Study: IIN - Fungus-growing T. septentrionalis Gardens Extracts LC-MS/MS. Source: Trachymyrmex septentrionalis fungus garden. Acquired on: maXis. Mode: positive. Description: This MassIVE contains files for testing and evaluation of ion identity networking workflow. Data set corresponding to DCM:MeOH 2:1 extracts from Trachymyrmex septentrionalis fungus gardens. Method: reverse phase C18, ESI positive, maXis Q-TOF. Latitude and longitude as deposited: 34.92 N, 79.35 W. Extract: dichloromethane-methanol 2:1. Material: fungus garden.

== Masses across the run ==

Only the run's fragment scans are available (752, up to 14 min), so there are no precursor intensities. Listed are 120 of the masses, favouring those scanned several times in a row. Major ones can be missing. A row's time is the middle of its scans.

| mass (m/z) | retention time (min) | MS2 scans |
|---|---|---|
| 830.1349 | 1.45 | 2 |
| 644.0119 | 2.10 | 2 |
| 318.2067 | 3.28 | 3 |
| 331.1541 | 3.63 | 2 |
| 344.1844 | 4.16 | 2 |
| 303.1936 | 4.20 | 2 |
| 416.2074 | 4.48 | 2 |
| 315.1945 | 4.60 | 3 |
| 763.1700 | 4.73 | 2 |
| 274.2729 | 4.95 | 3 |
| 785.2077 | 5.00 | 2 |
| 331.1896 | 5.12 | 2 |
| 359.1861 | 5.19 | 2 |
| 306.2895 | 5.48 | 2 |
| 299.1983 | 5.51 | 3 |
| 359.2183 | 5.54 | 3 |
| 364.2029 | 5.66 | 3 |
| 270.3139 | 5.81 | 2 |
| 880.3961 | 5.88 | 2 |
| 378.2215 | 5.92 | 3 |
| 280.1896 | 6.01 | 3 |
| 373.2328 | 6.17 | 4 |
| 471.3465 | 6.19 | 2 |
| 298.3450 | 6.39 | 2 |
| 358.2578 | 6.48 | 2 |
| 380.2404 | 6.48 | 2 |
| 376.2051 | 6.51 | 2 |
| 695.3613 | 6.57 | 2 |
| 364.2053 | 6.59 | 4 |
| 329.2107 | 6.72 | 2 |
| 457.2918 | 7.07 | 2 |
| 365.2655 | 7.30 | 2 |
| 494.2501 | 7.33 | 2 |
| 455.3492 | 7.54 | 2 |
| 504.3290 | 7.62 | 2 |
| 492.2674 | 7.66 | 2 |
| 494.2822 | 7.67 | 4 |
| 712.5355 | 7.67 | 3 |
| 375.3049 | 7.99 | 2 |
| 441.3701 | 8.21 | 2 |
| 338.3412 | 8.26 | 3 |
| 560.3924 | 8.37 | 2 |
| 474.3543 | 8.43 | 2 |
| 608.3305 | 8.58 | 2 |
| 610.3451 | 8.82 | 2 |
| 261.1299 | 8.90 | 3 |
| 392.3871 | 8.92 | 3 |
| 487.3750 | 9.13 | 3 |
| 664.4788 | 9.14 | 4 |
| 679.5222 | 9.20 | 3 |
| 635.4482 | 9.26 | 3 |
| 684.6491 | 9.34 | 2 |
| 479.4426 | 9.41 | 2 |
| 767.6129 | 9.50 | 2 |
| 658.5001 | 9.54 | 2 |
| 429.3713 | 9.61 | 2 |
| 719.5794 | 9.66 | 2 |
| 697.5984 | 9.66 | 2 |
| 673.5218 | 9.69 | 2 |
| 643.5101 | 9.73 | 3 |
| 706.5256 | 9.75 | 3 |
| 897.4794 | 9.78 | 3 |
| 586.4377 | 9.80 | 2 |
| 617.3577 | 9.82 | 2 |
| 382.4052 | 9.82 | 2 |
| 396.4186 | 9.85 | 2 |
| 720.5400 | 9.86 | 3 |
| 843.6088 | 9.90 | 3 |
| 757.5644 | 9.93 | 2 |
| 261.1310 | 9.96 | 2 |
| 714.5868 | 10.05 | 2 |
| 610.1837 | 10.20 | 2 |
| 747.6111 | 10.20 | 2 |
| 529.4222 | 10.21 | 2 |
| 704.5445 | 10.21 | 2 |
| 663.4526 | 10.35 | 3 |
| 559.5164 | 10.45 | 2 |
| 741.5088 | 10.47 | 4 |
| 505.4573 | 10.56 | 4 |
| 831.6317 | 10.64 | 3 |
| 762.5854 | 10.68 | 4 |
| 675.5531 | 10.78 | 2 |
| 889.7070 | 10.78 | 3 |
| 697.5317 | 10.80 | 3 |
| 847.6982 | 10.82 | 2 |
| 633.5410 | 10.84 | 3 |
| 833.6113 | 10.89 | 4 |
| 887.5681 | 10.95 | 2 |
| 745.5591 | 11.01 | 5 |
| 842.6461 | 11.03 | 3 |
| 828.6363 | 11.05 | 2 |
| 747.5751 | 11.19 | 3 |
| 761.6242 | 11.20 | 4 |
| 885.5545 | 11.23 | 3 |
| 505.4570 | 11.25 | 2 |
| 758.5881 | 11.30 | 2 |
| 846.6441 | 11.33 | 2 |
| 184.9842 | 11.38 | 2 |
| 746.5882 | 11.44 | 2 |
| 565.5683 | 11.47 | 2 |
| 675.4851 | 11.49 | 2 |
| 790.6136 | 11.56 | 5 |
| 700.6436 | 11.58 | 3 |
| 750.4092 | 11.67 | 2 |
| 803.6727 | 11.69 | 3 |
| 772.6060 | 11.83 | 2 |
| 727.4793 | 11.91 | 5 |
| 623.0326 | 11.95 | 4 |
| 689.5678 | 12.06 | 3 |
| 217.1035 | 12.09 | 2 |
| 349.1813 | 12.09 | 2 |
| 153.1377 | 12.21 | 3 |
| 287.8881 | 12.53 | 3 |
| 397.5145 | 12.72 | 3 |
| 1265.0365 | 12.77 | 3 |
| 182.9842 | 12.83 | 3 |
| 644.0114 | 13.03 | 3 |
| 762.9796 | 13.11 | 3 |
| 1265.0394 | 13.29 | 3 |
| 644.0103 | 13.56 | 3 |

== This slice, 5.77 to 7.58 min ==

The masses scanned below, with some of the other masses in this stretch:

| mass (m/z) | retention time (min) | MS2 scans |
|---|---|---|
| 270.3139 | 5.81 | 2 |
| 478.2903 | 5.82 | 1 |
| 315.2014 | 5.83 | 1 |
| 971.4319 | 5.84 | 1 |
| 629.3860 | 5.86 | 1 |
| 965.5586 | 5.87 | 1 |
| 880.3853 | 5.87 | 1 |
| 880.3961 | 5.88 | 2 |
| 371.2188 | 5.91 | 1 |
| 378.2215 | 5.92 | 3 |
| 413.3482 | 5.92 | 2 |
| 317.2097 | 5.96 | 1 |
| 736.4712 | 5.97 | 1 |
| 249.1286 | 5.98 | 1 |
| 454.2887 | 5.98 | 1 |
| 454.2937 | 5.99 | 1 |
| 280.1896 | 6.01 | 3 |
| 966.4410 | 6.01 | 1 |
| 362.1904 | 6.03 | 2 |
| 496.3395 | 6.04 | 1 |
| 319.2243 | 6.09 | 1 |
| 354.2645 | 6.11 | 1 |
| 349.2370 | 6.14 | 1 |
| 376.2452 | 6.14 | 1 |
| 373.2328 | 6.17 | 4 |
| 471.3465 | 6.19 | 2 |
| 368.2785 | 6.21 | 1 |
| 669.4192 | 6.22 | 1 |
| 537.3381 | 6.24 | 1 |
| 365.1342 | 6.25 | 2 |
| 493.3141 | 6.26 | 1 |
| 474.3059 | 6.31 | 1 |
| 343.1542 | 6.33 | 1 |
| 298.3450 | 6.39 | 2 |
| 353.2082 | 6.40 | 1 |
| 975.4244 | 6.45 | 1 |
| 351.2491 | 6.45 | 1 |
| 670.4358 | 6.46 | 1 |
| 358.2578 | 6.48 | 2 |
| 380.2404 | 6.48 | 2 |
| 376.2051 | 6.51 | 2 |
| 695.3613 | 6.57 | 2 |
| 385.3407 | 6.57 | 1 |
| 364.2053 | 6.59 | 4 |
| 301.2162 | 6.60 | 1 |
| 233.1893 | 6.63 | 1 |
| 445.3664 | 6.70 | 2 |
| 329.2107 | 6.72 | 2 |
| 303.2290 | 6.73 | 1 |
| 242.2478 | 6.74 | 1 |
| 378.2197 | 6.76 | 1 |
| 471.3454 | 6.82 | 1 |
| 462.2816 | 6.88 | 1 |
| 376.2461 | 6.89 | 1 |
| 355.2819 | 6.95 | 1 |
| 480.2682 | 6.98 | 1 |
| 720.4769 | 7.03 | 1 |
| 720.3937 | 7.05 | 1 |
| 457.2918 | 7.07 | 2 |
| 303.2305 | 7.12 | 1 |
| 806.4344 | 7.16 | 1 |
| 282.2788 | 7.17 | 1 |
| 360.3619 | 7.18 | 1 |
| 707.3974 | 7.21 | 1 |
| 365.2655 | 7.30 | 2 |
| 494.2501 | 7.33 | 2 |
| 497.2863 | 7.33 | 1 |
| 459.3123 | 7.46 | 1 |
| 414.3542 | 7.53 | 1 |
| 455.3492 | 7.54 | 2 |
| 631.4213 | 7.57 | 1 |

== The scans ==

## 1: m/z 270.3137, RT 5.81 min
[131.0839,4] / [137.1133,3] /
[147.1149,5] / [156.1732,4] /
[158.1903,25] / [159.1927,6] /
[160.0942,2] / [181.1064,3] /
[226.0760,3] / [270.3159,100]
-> Best ion formula, uncertain: C18H40N+.

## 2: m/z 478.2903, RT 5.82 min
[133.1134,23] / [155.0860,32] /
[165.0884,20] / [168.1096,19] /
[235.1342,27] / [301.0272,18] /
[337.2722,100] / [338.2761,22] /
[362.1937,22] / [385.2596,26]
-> Lipid: LPE 18:2 (C23H44NO7P, [M+H]+).
Fragment ions: 155.0860: C12H11+; 235.1342: C14H19O3+; 337.2722: C21H37O3+

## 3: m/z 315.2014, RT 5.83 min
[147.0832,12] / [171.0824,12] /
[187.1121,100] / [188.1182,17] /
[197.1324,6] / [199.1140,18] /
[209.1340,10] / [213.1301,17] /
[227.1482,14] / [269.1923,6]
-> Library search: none. Tentative formulas, best first: C14H27N4O4+, score 0.09.

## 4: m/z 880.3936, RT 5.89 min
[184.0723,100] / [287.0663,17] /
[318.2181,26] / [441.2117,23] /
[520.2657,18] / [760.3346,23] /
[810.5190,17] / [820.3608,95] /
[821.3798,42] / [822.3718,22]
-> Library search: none. No formula scored well.

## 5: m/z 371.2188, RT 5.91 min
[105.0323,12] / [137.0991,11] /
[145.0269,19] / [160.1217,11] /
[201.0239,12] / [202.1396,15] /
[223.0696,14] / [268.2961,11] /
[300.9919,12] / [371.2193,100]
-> Best ion formula, uncertain: C21H32NaO4+.

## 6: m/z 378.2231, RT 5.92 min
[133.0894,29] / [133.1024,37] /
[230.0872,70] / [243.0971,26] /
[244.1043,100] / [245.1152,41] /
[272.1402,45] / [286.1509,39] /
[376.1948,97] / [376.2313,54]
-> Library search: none. No formula scored well.

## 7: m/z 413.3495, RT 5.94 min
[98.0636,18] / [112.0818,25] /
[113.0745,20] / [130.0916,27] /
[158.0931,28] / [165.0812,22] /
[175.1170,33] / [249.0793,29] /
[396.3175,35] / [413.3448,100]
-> Best ion formula, uncertain: C22H45N4O3+. This scan alone may not settle the call. Much of the strong signal is not assigned to this ion.

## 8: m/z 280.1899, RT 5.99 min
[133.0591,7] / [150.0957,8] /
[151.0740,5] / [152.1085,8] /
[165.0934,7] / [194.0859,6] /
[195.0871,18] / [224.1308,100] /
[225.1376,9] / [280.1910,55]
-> Composition C16H26NO3+; not identified further. Much of the strong signal is not assigned to this ion.

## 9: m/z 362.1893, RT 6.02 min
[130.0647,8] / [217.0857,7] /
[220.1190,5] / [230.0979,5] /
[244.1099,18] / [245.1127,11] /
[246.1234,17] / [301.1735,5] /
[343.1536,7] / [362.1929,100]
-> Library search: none. No formula scored well.

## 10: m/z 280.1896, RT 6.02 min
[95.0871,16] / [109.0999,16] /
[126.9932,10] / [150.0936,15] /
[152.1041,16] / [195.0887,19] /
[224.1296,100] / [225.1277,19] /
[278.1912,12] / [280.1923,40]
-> Best ion formula, uncertain: C16H26NO3+. (p = 0.86).
Fragment ions: 109.0999: C8H13+; 224.1296: C12H18NO3+; 280.1923: precursor

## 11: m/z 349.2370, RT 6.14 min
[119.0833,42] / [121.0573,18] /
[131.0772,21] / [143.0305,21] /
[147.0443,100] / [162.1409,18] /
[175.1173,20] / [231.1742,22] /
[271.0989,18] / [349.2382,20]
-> Best ion formula, uncertain: C21H33O4+. Much of the strong signal is not assigned to this ion.

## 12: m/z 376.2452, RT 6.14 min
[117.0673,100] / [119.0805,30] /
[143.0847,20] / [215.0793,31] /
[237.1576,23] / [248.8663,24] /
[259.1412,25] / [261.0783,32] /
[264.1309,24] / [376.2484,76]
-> Composition C20H35NNaO4+; not identified further. This ion alone may not settle the call. Much of the strong signal is not assigned to this ion.

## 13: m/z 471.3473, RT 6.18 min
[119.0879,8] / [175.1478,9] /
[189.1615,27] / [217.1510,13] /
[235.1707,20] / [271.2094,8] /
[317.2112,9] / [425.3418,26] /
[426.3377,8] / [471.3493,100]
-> Composition C30H47O4+; not identified further.

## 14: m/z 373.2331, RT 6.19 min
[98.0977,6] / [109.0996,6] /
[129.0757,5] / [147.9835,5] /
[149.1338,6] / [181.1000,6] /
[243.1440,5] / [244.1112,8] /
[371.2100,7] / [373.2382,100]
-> Best ion formula, uncertain: C21H34NaO4+. This ion alone may not settle the call.

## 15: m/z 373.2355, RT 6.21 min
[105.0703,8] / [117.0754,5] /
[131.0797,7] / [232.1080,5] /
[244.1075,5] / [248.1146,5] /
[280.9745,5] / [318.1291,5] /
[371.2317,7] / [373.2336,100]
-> Best ion formula, uncertain: C21H34NaO4+. This ion alone may not settle the call.

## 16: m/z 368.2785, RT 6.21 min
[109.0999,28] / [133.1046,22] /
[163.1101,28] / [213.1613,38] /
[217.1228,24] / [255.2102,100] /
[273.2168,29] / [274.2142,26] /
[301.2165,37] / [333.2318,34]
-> Best ion formula, uncertain: C21H38NO4+.

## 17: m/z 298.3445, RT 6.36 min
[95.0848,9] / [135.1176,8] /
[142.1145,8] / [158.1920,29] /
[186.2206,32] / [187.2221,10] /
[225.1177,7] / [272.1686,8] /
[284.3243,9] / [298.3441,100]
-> Best ion formula, uncertain: C20H44N+. This scan alone may not settle the call.

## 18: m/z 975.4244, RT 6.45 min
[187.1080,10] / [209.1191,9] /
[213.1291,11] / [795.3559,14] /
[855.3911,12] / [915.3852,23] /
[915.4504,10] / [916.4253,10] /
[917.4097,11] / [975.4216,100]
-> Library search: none. No formula scored well. Neutral losses: C6H12O6 to 795.3559.

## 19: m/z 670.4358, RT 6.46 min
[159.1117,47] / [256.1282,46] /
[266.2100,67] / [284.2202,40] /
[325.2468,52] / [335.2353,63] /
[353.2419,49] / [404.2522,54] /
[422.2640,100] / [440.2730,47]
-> Tentatively Stephensiolide I, CCCCCCCCCCCC(=O)NC1C(=O)NC(CO)C(=O)NC(CO)C(=O)NC(C(C)C)C(=O)NC(C(C)CC)C(=O)OC1C or a related isomer (C33H59N5O9, [M+H]+). (p = 0.51). Likely class: Peptidomimetics.
Fragment ions: 159.1117: C7H15N2O2+; 256.1282: C11H18N3O4+; 266.2100: C16H28NO2+
Candidates for C33H59N5O9 [M+H]+, with the chance of each: Stephensiolide I, CCCCCCCCCCCC(=O)NC1C(=O)NC(CO)C(=O)NC(CO)C(=O)NC(C(C)C)C(=O)NC(C(C)CC)C(=O)OC1C 26%; none of these 74%

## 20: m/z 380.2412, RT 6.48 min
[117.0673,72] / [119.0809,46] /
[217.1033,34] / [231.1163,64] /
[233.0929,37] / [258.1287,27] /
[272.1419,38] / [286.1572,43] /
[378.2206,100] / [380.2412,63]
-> Best ion formula, uncertain: C19H35NNaO5+. This ion alone may not settle the call. Much of the strong signal is not assigned to this ion.

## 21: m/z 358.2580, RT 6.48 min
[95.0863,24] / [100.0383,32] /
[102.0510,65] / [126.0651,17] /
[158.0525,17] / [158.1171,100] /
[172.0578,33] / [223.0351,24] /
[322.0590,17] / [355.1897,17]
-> Best ion formula, uncertain: C19H36NO5+. Much of the strong signal is not assigned to this ion.

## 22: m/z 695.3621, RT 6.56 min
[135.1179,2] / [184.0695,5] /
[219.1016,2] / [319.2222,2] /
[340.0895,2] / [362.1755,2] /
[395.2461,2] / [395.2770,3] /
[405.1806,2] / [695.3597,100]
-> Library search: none. No formula scored well. Low-mass fragments fit 135.1179 C10H15+.

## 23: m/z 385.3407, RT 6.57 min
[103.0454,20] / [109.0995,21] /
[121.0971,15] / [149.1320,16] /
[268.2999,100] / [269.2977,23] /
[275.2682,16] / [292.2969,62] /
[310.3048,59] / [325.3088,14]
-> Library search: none. No formula scored well.

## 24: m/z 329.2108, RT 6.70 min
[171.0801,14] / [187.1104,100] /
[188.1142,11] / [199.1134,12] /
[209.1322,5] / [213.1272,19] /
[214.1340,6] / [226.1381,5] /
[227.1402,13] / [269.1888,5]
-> Ion C21H29O3+, likely [M+H]+ of C21H28O3; structure open. This scan alone may not settle the call. (p = 0.82).
Fragment ions: 171.0801: C12H11O+; 187.1104: C13H15O+; 209.1322: C16H17+; 213.1272: C15H17O+; 269.1888: C19H25O+
Candidates for C21H28O3 [M+H]+, with the chance of each: methyl 7-oxodehydroabietate, COC(=O)C1(C)CCCC2(C)c3ccc(C(C)C)cc3C(=O)CC12 26%; none of these 74%

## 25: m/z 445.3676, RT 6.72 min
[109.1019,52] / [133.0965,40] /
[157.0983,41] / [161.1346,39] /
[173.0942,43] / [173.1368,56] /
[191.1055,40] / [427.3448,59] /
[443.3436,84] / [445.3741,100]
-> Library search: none. No formula scored well. Low-mass fragments fit 133.0965 C5H13N2O2+, 109.1019 C8H13+.

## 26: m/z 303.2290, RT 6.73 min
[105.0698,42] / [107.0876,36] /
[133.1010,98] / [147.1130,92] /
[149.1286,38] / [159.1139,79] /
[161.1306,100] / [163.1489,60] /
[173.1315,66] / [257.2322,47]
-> Best ion formula, uncertain: C20H31O2+. Much of the strong signal is not assigned to this ion.

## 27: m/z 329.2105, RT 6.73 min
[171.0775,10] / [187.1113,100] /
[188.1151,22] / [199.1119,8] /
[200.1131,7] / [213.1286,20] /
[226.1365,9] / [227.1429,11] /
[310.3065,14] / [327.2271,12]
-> Ion C21H29O3+, likely [M+H]+ of C21H28O3; structure open. (p = 0.88).
Fragment ions: 187.1113: C13H15O+; 199.1119: C14H15O+; 213.1286: C15H17O+; 227.1429: C16H19O+
Candidates for C21H28O3 [M+H]+, with the chance of each: methyl 7-oxodehydroabietate, COC(=O)C1(C)CCCC2(C)c3ccc(C(C)C)cc3C(=O)CC12 29%; none of these 71%

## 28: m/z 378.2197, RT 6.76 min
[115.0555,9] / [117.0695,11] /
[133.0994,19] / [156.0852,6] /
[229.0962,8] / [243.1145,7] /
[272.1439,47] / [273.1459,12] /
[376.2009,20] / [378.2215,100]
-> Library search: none. No formula scored well. Low-mass fragments fit 117.0695 C9H9+.

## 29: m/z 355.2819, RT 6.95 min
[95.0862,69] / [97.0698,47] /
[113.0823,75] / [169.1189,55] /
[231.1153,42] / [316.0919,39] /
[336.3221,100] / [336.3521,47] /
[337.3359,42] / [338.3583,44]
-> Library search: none. No formula scored well. Low-mass fragments fit 95.0862 C7H11+.

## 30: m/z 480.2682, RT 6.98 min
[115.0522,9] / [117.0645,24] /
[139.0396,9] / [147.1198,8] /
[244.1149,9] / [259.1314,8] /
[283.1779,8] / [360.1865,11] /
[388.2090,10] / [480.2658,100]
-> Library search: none. No formula scored well. Low-mass fragments fit 117.0645 C4H9N2O2+.

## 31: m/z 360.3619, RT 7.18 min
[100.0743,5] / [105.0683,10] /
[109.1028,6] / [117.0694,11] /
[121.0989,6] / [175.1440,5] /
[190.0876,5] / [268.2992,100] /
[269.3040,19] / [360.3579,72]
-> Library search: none. Tentative formulas, best first: C25H46N+, score 0.14.

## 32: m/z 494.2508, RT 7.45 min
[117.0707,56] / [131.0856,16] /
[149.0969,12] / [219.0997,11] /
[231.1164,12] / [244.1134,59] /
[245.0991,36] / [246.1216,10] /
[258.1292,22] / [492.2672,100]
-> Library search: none. No formula scored well. Low-mass fragments fit 149.0969 C10H13O+, 131.0856 C10H11+, 117.0707 C9H9+.

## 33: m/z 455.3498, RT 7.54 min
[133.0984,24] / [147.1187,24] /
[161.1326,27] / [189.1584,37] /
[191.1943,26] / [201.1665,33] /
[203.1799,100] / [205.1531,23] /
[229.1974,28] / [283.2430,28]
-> Composition C30H47O3+; not identified further. Much of the strong signal is not assigned to this ion.

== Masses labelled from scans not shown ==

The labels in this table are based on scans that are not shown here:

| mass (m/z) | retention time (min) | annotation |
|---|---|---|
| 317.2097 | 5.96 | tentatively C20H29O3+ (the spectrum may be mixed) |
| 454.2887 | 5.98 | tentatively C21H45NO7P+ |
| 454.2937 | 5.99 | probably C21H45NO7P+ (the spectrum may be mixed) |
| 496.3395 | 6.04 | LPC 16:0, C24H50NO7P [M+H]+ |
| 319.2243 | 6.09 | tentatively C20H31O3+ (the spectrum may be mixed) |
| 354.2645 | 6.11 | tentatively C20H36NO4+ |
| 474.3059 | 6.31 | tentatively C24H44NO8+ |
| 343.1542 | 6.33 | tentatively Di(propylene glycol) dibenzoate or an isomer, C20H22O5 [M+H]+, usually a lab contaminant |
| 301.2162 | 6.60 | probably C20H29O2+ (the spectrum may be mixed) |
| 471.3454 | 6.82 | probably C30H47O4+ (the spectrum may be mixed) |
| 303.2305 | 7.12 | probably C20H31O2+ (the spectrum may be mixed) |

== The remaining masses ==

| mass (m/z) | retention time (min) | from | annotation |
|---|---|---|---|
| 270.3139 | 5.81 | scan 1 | tentatively C18H40N+ |
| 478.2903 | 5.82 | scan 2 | LPE 18:2, C23H44NO7P [M+H]+ |
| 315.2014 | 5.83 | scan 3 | unassigned |
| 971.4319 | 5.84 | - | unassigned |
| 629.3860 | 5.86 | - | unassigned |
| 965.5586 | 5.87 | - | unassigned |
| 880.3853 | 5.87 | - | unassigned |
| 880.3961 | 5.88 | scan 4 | unassigned |
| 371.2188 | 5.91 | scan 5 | tentatively C21H32NaO4+ |
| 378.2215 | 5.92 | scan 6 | unassigned |
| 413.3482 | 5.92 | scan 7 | tentatively C22H45N4O3+ (the spectrum may be mixed) |
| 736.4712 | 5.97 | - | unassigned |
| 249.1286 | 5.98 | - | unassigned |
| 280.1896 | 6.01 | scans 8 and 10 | probably C16H26NO3+ (the spectrum may be mixed) |
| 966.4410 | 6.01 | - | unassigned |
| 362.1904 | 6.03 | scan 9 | unassigned |
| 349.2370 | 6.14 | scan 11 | tentatively C21H33O4+ (the spectrum may be mixed) |
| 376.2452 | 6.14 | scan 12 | probably C20H35NNaO4+ (the spectrum may be mixed) |
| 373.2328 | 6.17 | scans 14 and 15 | tentatively C21H34NaO4+ |
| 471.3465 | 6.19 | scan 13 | probably C30H47O4+ |
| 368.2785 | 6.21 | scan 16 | tentatively C21H38NO4+ |
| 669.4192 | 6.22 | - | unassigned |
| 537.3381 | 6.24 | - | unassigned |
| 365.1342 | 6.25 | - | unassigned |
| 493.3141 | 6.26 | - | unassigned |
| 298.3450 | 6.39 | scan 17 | tentatively C20H44N+ |
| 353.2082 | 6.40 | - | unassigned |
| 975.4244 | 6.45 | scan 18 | unassigned |
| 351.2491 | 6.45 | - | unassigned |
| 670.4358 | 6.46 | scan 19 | tentatively Stephensiolide I or an isomer, C33H59N5O9 [M+H]+ |
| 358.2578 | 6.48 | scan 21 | tentatively C19H36NO5+ (the spectrum may be mixed) |
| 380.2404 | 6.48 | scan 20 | tentatively C19H35NNaO5+ (the spectrum may be mixed) |
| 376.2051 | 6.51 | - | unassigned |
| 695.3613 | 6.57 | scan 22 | unassigned |
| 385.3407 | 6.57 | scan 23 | unassigned |
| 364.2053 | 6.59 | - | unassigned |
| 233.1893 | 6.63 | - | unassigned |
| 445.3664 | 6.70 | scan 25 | unassigned |
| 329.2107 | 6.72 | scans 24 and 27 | probably C21H28O3 [M+H]+ |
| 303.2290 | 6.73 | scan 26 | tentatively C20H31O2+ (the spectrum may be mixed) |
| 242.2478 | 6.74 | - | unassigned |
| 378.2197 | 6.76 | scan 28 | unassigned |
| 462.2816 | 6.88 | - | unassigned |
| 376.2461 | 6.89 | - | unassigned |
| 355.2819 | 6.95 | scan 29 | unassigned |
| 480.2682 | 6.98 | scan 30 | unassigned |
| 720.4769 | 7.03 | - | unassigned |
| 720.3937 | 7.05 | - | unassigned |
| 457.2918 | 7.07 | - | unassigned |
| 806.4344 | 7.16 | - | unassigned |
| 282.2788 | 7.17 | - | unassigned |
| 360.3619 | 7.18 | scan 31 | unassigned |
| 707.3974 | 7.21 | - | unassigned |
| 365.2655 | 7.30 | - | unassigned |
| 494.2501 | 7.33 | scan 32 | unassigned |
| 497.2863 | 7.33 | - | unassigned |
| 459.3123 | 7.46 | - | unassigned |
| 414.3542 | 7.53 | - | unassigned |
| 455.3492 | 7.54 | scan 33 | probably C30H47O3+ (the spectrum may be mixed) |
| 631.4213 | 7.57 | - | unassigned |